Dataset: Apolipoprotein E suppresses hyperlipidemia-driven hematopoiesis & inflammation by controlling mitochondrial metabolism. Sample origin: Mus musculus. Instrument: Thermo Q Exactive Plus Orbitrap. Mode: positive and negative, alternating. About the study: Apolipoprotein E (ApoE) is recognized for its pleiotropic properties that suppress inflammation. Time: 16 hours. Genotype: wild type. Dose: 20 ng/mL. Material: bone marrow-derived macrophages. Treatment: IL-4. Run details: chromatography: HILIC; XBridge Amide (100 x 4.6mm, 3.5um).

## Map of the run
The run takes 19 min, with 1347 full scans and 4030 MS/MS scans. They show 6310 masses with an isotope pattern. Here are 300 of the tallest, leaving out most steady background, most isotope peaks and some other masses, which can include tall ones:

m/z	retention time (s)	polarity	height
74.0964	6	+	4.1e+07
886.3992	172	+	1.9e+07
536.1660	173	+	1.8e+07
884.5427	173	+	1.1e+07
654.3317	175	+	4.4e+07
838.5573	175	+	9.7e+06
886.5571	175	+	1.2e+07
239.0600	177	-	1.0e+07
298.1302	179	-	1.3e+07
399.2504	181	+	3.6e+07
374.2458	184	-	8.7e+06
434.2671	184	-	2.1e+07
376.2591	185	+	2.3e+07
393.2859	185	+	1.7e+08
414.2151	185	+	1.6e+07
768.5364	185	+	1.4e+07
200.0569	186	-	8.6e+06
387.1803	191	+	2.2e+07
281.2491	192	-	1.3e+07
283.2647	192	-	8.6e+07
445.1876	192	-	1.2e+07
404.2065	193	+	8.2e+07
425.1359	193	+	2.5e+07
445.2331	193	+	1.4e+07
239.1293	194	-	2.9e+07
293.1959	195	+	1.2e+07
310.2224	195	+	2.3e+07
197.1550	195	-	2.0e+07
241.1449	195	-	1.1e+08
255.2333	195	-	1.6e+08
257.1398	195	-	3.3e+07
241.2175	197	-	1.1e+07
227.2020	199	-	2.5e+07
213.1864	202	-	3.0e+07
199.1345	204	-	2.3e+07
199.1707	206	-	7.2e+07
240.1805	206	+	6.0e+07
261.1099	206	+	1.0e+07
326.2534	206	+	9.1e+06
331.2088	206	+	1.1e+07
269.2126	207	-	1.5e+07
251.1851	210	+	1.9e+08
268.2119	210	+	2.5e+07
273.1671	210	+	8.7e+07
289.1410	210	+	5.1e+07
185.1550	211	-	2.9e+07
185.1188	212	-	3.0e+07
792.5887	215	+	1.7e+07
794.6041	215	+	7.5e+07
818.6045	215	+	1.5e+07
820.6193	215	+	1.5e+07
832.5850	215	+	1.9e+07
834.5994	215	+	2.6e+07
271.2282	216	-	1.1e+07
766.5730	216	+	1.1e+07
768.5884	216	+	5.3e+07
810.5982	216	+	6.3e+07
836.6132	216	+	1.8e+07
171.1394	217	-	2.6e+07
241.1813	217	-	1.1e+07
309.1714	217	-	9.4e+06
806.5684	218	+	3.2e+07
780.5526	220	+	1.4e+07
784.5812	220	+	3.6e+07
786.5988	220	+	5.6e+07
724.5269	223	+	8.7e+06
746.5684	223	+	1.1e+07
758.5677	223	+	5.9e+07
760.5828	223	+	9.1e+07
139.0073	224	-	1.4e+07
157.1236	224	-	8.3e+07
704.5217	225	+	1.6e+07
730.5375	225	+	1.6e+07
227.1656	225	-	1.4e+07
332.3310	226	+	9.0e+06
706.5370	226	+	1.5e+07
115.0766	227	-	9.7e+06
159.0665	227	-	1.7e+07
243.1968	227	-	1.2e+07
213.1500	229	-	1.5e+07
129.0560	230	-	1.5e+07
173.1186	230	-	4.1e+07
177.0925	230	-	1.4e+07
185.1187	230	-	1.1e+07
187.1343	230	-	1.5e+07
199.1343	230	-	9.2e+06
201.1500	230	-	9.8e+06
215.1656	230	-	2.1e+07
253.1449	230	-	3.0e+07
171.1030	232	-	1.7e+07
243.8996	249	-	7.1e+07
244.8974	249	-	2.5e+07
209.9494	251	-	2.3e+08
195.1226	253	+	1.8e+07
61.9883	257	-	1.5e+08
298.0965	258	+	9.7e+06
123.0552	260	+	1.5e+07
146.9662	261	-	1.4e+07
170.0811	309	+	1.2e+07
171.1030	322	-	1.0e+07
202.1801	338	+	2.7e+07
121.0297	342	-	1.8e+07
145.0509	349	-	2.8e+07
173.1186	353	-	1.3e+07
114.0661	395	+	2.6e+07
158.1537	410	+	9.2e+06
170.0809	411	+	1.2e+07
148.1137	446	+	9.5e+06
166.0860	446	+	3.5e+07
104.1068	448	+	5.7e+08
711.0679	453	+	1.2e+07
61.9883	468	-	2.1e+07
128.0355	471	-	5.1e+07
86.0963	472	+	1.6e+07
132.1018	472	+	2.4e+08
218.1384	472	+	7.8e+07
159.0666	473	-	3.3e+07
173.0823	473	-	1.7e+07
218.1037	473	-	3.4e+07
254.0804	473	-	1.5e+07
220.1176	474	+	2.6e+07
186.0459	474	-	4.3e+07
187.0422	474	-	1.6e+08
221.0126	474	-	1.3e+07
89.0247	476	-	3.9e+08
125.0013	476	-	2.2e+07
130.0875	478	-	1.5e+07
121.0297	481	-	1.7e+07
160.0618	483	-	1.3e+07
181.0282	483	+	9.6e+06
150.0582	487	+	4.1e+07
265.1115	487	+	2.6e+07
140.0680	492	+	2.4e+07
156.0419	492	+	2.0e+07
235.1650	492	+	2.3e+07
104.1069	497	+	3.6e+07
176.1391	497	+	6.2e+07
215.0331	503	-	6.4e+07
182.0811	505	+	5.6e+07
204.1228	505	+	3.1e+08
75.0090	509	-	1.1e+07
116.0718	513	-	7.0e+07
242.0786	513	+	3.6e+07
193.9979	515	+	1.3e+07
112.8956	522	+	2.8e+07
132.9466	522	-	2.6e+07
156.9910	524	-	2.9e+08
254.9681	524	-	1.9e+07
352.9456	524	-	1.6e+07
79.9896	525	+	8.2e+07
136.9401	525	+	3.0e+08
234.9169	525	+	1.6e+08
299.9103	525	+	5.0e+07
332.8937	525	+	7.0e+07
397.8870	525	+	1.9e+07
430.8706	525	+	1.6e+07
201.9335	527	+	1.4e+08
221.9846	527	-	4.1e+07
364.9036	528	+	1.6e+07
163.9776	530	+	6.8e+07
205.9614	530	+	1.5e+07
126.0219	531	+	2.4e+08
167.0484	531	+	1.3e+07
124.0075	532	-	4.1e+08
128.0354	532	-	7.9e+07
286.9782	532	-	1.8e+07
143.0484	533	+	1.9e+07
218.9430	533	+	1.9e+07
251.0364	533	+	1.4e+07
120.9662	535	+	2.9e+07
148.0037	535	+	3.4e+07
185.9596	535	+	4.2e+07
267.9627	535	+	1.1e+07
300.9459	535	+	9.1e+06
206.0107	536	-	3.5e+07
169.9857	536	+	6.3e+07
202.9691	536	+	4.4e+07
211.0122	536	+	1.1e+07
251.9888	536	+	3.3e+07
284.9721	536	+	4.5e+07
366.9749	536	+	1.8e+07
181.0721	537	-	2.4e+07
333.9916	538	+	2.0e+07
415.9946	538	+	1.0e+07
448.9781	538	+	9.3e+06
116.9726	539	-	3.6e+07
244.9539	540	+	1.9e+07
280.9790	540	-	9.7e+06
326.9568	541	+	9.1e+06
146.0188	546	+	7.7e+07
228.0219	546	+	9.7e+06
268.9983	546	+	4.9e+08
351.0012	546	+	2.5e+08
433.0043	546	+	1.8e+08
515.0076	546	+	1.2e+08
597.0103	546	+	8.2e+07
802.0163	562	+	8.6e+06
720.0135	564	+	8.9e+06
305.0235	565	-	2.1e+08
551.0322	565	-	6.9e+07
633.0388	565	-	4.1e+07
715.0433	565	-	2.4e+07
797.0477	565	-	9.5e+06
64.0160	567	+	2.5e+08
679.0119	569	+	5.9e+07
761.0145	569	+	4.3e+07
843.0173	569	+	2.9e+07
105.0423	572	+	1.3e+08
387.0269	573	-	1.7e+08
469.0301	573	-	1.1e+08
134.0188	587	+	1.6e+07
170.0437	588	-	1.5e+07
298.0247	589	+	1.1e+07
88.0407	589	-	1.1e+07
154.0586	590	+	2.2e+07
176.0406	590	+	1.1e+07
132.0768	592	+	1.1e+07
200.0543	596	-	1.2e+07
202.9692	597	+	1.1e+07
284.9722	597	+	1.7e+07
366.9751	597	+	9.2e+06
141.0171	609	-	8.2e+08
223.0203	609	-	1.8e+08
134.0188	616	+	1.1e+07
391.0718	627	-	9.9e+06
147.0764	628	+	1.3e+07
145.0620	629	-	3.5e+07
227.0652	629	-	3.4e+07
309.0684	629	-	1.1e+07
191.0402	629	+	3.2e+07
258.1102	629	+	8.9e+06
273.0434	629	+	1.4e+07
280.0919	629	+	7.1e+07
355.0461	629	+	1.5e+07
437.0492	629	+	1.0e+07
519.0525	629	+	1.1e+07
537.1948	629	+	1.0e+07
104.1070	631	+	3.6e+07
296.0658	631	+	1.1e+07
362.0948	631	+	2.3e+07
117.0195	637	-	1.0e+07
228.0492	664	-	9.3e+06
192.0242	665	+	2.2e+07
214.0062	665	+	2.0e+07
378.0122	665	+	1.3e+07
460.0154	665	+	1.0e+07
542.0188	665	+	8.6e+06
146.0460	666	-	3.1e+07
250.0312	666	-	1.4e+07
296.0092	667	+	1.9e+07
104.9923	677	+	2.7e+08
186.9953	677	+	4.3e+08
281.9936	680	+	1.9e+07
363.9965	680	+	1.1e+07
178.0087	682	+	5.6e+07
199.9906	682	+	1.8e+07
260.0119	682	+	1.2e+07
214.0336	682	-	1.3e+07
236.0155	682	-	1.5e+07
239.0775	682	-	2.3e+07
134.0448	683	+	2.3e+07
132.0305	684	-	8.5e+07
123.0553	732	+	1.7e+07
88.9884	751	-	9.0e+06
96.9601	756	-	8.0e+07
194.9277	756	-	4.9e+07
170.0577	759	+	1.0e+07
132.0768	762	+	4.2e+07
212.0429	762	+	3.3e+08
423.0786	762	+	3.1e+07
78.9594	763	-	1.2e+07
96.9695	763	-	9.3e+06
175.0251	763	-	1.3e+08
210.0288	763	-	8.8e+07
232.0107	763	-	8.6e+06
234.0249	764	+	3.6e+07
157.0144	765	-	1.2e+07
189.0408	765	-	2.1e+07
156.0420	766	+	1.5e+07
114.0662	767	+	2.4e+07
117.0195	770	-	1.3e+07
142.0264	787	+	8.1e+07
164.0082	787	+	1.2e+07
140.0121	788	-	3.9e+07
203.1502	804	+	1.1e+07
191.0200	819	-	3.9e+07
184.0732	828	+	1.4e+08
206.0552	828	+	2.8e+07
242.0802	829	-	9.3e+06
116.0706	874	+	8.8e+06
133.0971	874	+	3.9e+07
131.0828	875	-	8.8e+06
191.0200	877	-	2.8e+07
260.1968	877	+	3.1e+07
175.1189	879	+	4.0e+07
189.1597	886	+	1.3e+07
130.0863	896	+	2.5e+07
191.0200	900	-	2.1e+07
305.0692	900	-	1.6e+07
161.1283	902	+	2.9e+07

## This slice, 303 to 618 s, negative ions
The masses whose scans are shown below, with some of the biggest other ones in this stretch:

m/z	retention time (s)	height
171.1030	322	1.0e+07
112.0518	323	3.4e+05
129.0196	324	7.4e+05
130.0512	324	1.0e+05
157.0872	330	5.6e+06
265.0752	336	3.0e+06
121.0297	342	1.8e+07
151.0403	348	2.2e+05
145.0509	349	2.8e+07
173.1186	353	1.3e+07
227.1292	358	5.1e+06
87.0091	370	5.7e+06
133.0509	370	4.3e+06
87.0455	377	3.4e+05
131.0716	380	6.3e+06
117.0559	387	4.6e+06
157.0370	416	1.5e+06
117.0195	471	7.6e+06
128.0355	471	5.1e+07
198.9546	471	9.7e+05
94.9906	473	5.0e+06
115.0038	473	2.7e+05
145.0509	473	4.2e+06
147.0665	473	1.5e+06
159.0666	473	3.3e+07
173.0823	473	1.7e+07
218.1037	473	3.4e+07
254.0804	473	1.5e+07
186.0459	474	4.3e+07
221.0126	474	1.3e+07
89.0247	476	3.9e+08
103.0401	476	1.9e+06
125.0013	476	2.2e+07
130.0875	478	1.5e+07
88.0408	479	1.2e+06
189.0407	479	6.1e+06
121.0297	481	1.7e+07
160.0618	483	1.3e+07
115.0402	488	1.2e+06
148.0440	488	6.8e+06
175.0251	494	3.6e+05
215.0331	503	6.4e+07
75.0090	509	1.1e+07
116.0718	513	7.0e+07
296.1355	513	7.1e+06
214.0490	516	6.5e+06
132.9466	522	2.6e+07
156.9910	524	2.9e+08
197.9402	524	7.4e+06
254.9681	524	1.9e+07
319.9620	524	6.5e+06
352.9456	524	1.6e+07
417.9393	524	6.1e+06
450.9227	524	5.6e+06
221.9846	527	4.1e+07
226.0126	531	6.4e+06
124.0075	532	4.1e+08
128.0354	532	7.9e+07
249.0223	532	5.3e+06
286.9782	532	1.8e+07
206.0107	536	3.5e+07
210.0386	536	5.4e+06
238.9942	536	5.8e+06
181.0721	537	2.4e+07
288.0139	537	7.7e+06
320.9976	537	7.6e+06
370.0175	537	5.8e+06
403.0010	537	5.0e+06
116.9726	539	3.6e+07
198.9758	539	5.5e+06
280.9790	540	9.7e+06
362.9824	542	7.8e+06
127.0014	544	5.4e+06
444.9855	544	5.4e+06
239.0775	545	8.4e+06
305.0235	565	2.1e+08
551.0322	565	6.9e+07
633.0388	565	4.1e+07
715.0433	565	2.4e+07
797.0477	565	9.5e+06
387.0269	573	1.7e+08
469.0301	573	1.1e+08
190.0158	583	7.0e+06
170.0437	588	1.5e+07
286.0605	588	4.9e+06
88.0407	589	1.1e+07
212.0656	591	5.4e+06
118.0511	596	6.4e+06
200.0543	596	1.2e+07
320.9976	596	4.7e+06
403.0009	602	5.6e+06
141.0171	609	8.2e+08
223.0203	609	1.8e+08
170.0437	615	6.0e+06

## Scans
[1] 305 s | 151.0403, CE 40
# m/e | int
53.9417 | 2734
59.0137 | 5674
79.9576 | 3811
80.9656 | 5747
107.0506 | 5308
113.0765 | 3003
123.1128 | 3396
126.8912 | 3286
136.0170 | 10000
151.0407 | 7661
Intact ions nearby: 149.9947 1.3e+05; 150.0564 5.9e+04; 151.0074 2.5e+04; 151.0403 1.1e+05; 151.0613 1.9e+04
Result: Ion formula C8H7O3-; adduct and structure open. A better scan would help confirm this.

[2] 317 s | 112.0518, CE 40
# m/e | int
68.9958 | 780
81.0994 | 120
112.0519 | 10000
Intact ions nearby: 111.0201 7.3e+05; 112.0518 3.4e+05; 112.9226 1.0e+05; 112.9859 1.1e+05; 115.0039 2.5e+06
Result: Ion formula C4H6N3O-; adduct and structure open. A better scan would help confirm this.

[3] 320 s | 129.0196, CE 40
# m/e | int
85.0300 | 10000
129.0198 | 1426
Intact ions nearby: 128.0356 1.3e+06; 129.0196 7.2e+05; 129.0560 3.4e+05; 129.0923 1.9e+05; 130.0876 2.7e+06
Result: C5H5O4-; most likely C5H6O4 as [M-H]-. No structure assigned.
Candidates for C5H6O4 [M-H]-, with the chance of each:
  Citraconic acid, CC(=CC(=O)O)C(=O)O, p=0.34
  other, p=0.66
Annotated peaks:
  129.0198: C5H5O4- (precursor)
  85.0300: C4H5O2- (CO2 lost)

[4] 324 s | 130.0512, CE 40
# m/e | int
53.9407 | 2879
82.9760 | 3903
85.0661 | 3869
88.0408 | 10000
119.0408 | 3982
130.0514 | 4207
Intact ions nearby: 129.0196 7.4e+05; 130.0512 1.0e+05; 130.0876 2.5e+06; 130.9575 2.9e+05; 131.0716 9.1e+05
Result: Ion formula C5H8NO3-; adduct and structure open. The spectrum may be mixed.

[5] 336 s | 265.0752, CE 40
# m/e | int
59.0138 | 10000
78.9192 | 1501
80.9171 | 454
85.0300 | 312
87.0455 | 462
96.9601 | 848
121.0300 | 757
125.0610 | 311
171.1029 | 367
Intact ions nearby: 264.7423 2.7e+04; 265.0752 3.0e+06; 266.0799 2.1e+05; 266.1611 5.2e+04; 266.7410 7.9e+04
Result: Candidate ion formulas, none certain: C10H17O6S- 0.87. Top candidate: [M-H]- of C10H18O6S. If C10H17O6S-: assigned product ions: 121.0300 C7H5O2-, 96.9601 HO4S-, 87.0455 C4H7O2-, 59.0138 C2H3O2-.

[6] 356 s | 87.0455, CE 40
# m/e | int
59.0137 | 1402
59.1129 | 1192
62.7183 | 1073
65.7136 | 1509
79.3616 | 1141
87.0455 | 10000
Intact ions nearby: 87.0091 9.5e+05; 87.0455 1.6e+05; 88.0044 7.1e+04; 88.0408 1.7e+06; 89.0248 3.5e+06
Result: Ion formula probably C4H7O2-. A better scan would help confirm this. The spectrum may be mixed.

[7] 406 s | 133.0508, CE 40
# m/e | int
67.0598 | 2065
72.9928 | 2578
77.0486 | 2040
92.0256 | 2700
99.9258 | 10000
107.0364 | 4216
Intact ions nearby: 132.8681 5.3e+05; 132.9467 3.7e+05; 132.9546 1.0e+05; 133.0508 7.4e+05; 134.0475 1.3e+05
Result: Ion formula probably C5H9O4-. A better scan would help confirm this. Some main peaks are unassigned, so the spectrum may be mixed. The spectrum may be mixed.

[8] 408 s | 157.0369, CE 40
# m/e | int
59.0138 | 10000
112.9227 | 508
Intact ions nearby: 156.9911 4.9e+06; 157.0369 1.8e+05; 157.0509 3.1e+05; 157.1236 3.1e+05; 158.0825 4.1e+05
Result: C4H5N4O3-; most likely C4H6N4O3 as [M-H]-. No structure assigned.
Candidates for C4H6N4O3 [M-H]-, with the chance of each:
  Allantoin, NC(=O)NC1N=C(O)N=C1O, p=0.48
  6-amino-5-hydroxyimino-1,3-diazinane-2,4-dione, NC1NC(=O)NC(=O)C1=NO, p=0.03
  other, p=0.49
Annotated peaks:
  59.0138: C2H3O2- (C2H2N4O lost)

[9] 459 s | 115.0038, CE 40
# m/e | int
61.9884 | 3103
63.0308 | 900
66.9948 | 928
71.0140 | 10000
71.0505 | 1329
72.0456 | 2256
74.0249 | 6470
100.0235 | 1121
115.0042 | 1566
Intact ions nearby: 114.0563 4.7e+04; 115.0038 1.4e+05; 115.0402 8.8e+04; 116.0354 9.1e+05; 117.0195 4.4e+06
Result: Ion formula C4H3O4-; adduct and structure open.

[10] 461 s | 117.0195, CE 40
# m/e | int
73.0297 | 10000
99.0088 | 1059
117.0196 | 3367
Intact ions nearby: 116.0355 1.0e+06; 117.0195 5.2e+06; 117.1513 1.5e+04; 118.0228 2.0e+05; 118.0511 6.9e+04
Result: Likely Succinic acid, O=C(O)CCC(=O)O (C4H6O4, [M-H]-).
Candidates for C4H6O4 [M-H]-, with the chance of each:
  Succinic acid, O=C(O)CCC(=O)O, p=0.82
  other, p=0.18
Annotated peaks:
  117.0196: C4H5O4- (precursor)
  99.0088: C4H3O3- (H2O lost)
  73.0297: C3H5O2- (CO2 lost)

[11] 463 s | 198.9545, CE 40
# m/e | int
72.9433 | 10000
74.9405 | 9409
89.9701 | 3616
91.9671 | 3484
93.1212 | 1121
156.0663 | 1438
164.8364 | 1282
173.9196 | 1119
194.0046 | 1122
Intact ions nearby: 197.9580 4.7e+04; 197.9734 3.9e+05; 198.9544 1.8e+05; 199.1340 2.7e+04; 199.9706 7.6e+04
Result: Likely inorganic or metal-containing ion.

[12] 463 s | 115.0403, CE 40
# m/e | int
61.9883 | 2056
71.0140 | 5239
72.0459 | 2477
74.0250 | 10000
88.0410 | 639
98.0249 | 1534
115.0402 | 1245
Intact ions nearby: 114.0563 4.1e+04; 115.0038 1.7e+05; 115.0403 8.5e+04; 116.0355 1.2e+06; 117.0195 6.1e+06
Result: Ion formula C5H7O3-; adduct and structure open. A better scan would help confirm this. Some main peaks are unassigned, so the spectrum may be mixed. The spectrum may be mixed.

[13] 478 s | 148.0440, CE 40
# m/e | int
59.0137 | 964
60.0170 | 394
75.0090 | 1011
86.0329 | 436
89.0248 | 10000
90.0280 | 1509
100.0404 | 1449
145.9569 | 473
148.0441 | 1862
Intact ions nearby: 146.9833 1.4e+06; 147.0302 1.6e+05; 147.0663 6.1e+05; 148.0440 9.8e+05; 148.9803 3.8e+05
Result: Ion formula C5H10NO2S-; adduct and structure open. A better scan would help confirm this. Some main peaks are unassigned, so the spectrum may be mixed.

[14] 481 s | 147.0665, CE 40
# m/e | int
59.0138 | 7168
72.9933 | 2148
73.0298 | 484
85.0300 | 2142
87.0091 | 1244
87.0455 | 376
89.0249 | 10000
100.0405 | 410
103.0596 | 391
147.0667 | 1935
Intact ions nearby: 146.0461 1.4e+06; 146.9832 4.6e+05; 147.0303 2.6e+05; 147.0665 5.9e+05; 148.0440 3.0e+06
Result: C6H11O4-; most likely C6H12O4 as [M-H]-. No structure assigned.
Candidates for C6H12O4 [M-H]-, with the chance of each:
  5-ethyloxolane-2,3,4-triol, CCC1OC(O)C(O)C1O, p=0.06
  3,4,5-trihydroxy-2-methylpentanal, CC(C=O)C(O)C(O)CO, p=0.04
  other, p=0.90
Annotated peaks:
  147.0667: C6H11O4- (precursor)
  89.0249: C3H5O3- (C3H6O lost)
  87.0091: C3H3O3- (C3H8O lost)
  85.0300: C4H5O2- (C2H6O2 lost)
  73.0298: C3H5O2- (C3H6O2 lost)
  72.9933: C2HO3- (C4H10O lost)
  59.0138: C2H3O2- (C4H8O2 lost)

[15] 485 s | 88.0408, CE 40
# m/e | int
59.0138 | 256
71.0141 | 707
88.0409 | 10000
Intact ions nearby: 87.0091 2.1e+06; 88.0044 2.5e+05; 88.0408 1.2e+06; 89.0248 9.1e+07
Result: Tentatively Alanine, CC(N)C(=O)O or a related isomer (C3H7NO2, [M-H]-). Class: Carboxylic acids and derivatives.
Candidates for C3H7NO2 [M-H]-, with the chance of each:
  Alanine, CC(N)C(=O)O, p=0.21
  beta-Alanine, NCCC(=O)O, p=0.06
  other, p=0.73
Annotated peaks:
  88.0409: C3H6NO2- (precursor)
  71.0141: C3H3O2- (NH3 lost)
  59.0138: C2H3O2- (CH3N lost)

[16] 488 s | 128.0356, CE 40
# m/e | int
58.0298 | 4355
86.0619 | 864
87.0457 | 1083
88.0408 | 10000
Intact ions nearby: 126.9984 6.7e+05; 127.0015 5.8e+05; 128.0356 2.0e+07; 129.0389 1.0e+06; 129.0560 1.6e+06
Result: Ion formula probably C5H6NO3-.
Annotated peaks:
  58.0298: C2H4NO- (C3H2O2 lost)

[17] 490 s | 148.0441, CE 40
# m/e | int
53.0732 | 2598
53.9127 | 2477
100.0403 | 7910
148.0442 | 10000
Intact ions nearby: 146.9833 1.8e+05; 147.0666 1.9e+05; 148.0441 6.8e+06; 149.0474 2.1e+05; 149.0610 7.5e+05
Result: C5H10NO2S-; most likely C5H11NO2S as [M-H]-. No structure assigned.
Candidates for C5H11NO2S [M-H]-, with the chance of each:
  Methionine, CSCCC(N)C(=O)O, p=0.34
  other, p=0.66
Annotated peaks:
  148.0442: C5H10NO2S- (precursor)
  100.0403: C4H6NO2- (CH4S lost)

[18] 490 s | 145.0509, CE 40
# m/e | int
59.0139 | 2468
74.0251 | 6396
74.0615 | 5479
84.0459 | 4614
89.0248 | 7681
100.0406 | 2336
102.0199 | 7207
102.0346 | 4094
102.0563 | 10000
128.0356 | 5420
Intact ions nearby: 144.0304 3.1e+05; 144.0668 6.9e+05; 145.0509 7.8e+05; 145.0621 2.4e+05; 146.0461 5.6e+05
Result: Ion formula C6H9O4-; adduct and structure open. Some main peaks are unassigned, so the spectrum may be mixed. The spectrum may be mixed.

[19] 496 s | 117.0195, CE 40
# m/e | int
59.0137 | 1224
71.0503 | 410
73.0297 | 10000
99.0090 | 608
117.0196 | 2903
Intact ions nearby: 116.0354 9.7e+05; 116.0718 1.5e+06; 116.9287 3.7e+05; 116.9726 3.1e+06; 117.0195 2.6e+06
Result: Ion formula C4H5O4-; adduct and structure open.
Annotated peaks:
  117.0196: C4H5O4- (precursor)
  99.0090: C4H3O3- (H2O lost)
  73.0297: C3H5O2- (CO2 lost)
  59.0137: C2H3O2- (C2H2O2 lost)

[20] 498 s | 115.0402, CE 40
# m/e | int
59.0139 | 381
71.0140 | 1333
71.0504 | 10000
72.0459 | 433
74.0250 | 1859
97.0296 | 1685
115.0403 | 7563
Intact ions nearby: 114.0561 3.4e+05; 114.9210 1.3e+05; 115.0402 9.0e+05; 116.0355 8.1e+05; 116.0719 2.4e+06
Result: Ion formula C5H7O3-; adduct and structure open.
Annotated peaks:
  115.0403: C5H7O3- (precursor)
  97.0296: C5H5O2- (H2O lost)
  71.0504: C4H7O- (CO2 lost)
  71.0140: C3H3O2- (C2H4O lost)

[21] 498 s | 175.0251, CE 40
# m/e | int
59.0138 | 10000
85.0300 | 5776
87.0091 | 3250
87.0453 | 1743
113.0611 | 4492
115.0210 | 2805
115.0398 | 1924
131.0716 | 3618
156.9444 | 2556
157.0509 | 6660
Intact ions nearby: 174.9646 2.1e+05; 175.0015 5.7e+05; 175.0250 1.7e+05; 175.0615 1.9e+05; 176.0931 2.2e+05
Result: Ion formula C6H7O6-; adduct and structure open. The spectrum may be mixed.

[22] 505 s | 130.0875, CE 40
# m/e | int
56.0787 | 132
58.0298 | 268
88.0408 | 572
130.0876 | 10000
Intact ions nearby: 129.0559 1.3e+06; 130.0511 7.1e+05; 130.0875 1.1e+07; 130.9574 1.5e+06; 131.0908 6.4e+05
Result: Ion formula C6H12NO2-; adduct and structure open.
Annotated peaks:
  130.0876: C6H12NO2- (precursor)
  88.0408: C3H6NO2- (C3H6 lost)
  58.0298: C2H4NO- (C4H8O lost)

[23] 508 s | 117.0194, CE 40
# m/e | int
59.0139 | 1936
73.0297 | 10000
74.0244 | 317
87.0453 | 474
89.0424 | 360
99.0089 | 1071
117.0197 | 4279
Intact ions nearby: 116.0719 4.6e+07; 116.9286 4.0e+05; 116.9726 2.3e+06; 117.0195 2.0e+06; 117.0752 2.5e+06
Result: Ion formula C4H5O4-; adduct and structure open.
Annotated peaks:
  117.0197: C4H5O4- (precursor)
  99.0089: C4H3O3- (H2O lost)
  73.0297: C3H5O2- (CO2 lost)
  59.0139: C2H3O2- (C2H2O2 lost)

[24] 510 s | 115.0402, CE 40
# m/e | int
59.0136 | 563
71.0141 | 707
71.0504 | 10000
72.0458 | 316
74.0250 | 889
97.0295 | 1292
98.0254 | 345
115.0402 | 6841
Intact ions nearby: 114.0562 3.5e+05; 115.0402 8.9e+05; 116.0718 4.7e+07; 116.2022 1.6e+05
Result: Ion formula C5H7O3-; adduct and structure open. Class: Fatty Acyls.
Annotated peaks:
  115.0402: C5H7O3- (precursor)
  97.0295: C5H5O2- (H2O lost)
  71.0504: C4H7O- (CO2 lost)
  71.0141: C3H3O2- (C2H4O lost)
  59.0136: C2H3O2- (C3H4O lost)

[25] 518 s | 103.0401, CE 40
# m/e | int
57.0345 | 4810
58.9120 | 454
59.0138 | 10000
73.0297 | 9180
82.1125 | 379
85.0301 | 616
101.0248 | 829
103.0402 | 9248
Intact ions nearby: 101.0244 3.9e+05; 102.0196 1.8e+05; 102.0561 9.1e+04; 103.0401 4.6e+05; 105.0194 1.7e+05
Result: Ion formula C4H7O3-; adduct and structure open.
Annotated peaks:
  103.0402: C4H7O3- (precursor)
  85.0301: C4H5O2- (H2O lost)
  73.0297: C3H5O2- (CH2O lost)
  59.0138: C2H3O2- (C2H4O lost)
  57.0345: C3H5O- (CH2O2 lost)

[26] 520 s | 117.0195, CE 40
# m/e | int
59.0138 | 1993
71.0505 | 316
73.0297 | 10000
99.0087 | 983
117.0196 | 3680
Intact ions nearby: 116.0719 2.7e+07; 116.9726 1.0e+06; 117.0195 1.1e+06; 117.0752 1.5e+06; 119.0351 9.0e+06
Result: Ion formula C4H5O4-; adduct and structure open.
Annotated peaks:
  117.0196: C4H5O4- (precursor)
  99.0087: C4H3O3- (H2O lost)
  73.0297: C3H5O2- (CO2 lost)
  59.0138: C2H3O2- (C2H2O2 lost)

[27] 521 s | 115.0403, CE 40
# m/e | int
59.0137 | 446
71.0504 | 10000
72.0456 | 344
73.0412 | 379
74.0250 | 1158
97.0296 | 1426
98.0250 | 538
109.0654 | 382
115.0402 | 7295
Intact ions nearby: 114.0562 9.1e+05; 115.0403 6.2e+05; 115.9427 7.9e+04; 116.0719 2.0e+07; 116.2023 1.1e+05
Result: Ion formula C5H7O3-; adduct and structure open.
Annotated peaks:
  115.0402: C5H7O3- (precursor)
  97.0296: C5H5O2- (H2O lost)
  71.0504: C4H7O- (CO2 lost)
  59.0137: C2H3O2- (C3H4O lost)

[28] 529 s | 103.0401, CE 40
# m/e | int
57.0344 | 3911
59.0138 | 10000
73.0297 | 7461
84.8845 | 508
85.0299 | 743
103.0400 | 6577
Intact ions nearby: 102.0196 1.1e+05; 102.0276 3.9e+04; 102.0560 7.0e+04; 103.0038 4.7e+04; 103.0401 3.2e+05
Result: Ion formula C4H7O3-; adduct and structure open. Class: Organooxygen compounds.
Annotated peaks:
  103.0400: C4H7O3- (precursor)
  85.0299: C4H5O2- (H2O lost)
  73.0297: C3H5O2- (CH2O lost)
  59.0138: C2H3O2- (C2H4O lost)
  57.0344: C3H5O- (CH2O2 lost)

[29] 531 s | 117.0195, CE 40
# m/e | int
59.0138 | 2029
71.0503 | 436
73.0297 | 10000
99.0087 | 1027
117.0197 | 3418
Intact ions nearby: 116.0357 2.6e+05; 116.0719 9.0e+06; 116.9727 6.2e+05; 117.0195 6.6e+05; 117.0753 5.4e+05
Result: Ion formula C4H5O4-; adduct and structure open.
Annotated peaks:
  117.0197: C4H5O4- (precursor)
  99.0087: C4H3O3- (H2O lost)
  73.0297: C3H5O2- (CO2 lost)
  59.0138: C2H3O2- (C2H2O2 lost)

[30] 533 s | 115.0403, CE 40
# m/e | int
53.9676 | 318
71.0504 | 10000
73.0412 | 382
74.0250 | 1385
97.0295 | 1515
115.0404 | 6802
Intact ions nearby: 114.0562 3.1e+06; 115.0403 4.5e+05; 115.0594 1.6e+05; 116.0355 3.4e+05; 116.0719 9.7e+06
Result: Ion formula C5H7O3-; adduct and structure open.
Annotated peaks:
  115.0404: C5H7O3- (precursor)
  97.0295: C5H5O2- (H2O lost)
  71.0504: C4H7O- (CO2 lost)

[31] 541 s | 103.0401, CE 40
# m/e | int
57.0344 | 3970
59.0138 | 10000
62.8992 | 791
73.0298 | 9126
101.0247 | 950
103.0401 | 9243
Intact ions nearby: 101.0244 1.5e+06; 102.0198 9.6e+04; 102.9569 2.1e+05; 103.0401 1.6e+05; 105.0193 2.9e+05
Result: Ion formula C4H7O3-; adduct and structure open. Class: Organooxygen compounds.
Annotated peaks:
  103.0401: C4H7O3- (precursor)
  73.0298: C3H5O2- (CH2O lost)
  59.0138: C2H3O2- (C2H4O lost)
  57.0344: C3H5O- (CH2O2 lost)

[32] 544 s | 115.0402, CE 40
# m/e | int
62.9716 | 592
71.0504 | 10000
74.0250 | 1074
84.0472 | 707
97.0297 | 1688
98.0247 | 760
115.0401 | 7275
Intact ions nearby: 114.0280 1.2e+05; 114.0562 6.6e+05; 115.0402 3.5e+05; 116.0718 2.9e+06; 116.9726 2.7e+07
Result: Ion formula C5H7O3-; adduct and structure open.
Annotated peaks:
  115.0401: C5H7O3- (precursor)
  97.0297: C5H5O2- (H2O lost)
  71.0504: C4H7O- (CO2 lost)

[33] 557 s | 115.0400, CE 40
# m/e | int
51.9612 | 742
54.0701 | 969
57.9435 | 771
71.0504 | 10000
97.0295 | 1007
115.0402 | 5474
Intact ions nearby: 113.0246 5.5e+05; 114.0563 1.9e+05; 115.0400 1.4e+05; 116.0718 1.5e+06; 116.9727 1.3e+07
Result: Ion formula C5H7O3-; adduct and structure open.
Annotated peaks:
  115.0402: C5H7O3- (precursor)
  97.0295: C5H5O2- (H2O lost)
  71.0504: C4H7O- (CO2 lost)

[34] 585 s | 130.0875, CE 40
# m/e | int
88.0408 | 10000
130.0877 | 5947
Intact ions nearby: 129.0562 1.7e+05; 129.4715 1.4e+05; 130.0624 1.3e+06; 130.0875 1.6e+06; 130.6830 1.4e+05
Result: Ion formula C6H12NO2-; adduct and structure open.
Annotated peaks:
  130.0877: C6H12NO2- (precursor)
  88.0408: C3H6NO2- (C3H6 lost)

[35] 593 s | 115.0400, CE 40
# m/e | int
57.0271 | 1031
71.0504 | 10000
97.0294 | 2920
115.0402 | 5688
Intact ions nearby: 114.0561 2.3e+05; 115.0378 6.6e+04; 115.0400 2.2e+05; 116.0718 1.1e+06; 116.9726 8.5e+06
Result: Ion formula C5H7O3-; adduct and structure open.
Annotated peaks:
  115.0402: C5H7O3- (precursor)
  97.0294: C5H5O2- (H2O lost)
  71.0504: C4H7O- (CO2 lost)

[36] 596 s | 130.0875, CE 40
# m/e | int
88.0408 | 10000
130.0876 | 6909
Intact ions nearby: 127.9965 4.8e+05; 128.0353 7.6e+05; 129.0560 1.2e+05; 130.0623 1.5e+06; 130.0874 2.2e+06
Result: Ion formula C6H12NO2-; adduct and structure open.
Annotated peaks:
  130.0876: C6H12NO2- (precursor)
  88.0408: C3H6NO2- (C3H6 lost)

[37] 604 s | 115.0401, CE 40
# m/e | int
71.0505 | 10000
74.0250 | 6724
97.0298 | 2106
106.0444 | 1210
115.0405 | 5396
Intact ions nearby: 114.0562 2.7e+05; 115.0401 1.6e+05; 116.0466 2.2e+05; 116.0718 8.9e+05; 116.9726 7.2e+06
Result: Ion formula C5H7O3-; adduct and structure open.
Annotated peaks:
  115.0405: C5H7O3- (precursor)
  97.0298: C5H5O2- (H2O lost)
  71.0505: C4H7O- (CO2 lost)

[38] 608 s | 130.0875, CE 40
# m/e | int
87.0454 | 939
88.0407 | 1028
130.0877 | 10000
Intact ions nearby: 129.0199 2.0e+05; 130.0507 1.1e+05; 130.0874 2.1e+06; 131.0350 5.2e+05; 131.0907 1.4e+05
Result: Ion formula C6H12NO2-; adduct and structure open. Class: Carboxylic acids and derivatives.
Annotated peaks:
  130.0877: C6H12NO2- (precursor)
  88.0407: C3H6NO2- (C3H6 lost)
  87.0454: C4H7O2- (C2H5N lost)

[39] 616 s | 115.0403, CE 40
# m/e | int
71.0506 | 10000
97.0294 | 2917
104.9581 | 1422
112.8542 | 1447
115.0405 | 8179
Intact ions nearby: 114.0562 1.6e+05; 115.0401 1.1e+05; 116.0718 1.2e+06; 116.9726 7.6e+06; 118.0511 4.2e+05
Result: Ion formula C5H7O3-; adduct and structure open.
Annotated peaks:
  115.0405: C5H7O3- (precursor)
  97.0294: C5H5O2- (H2O lost)
  71.0506: C4H7O- (CO2 lost)

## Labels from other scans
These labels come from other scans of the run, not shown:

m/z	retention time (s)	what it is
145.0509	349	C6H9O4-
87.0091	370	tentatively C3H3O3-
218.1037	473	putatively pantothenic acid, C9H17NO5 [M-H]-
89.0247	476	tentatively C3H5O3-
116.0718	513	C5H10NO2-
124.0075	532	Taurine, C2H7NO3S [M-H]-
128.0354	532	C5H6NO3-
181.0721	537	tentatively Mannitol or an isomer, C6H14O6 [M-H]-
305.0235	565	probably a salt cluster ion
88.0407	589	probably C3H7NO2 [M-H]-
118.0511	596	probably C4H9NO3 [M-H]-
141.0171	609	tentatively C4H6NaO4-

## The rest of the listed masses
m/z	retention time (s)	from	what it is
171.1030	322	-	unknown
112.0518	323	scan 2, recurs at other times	probably C4H6N3O- (perhaps background, or a peak's tail)
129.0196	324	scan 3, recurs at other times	probably C5H6O4 [M-H]- (perhaps background, or a peak's tail)
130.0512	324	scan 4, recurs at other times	probably C5H8NO3- (the spectrum may be mixed) (perhaps background, or a peak's tail)
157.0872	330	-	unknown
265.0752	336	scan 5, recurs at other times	unknown (perhaps background, or a peak's tail)
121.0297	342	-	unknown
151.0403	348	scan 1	probably C8H7O3-
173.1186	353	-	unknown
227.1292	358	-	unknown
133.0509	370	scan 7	tentatively C5H9O4- (the spectrum may be mixed)
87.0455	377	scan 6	tentatively C4H7O2- (the spectrum may be mixed)
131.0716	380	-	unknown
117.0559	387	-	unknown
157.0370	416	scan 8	probably C4H6N4O3 [M-H]-
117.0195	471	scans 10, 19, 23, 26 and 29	likely Succinic acid, C4H6O4 [M-H]-
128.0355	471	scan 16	tentatively C5H6NO3-
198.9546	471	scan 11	probably an inorganic or metal-containing ion
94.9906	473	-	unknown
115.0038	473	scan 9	probably C4H3O4-
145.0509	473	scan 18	probably C6H9O4- (the spectrum may be mixed)
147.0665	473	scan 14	probably C6H12O4 [M-H]-
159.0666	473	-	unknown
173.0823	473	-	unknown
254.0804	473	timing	probably [M+Cl]- of the molecule that gives 218.1037 (putatively pantothenic acid)
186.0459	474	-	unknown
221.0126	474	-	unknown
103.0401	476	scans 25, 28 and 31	C4H7O3-
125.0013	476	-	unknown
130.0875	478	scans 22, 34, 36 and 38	C6H12NO2-
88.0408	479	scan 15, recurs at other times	tentatively Alanine or an isomer, C3H7NO2 [M-H]- (perhaps background, or a peak's tail)
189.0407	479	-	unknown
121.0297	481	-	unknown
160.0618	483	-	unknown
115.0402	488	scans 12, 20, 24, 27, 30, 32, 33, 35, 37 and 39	probably C5H7O3- (the spectrum may be mixed)
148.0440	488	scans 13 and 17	probably C5H11NO2S [M-H]-
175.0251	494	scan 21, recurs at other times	probably C6H7O6- (the spectrum may be mixed) (perhaps background, or a peak's tail)
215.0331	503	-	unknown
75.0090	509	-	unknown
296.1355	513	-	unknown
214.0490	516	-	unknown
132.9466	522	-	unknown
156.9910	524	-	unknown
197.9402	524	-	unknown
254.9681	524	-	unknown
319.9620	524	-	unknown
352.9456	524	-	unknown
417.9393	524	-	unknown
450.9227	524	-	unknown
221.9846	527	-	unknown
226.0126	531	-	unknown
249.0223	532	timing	probably [2M-H]- of the molecule that gives 124.0075 (Taurine)
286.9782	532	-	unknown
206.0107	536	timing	probably [M-H+CH3COONa]- of the molecule that gives 124.0075 (Taurine)
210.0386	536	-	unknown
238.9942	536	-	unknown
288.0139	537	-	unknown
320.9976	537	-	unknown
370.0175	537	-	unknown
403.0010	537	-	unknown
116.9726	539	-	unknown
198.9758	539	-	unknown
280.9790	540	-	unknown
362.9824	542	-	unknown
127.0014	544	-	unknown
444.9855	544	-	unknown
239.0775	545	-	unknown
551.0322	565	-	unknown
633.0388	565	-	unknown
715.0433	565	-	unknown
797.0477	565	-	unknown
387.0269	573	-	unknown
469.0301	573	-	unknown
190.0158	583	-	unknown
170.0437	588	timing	probably [M-H+CH3COONa]- of the molecule that gives 88.0407 (C3H7NO2)
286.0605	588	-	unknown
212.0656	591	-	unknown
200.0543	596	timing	probably [M-H+CH3COONa]- of the molecule that gives 118.0511 (C4H9NO3)
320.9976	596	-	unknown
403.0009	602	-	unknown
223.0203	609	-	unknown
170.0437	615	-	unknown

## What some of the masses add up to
- At 473 s, 2 masses probably come from one molecule, putatively pantothenic acid (C9H17NO5): 218.1037 [M-H]- and 254.0804 [M+Cl]-.
- At 532 s, 3 masses probably come from one molecule, Taurine (C2H7NO3S): 124.0075 [M-H]-, 206.0107 [M-H+CH3COONa]- and 249.0223 [2M-H]-.
- At 589 s, 2 masses probably come from one molecule, C3H7NO2: 88.0407 [M-H]- and 170.0437 [M-H+CH3COONa]-.
- At 596 s, 2 masses probably come from one molecule, C4H9NO3: 118.0511 [M-H]- and 200.0543 [M-H+CH3COONa]-.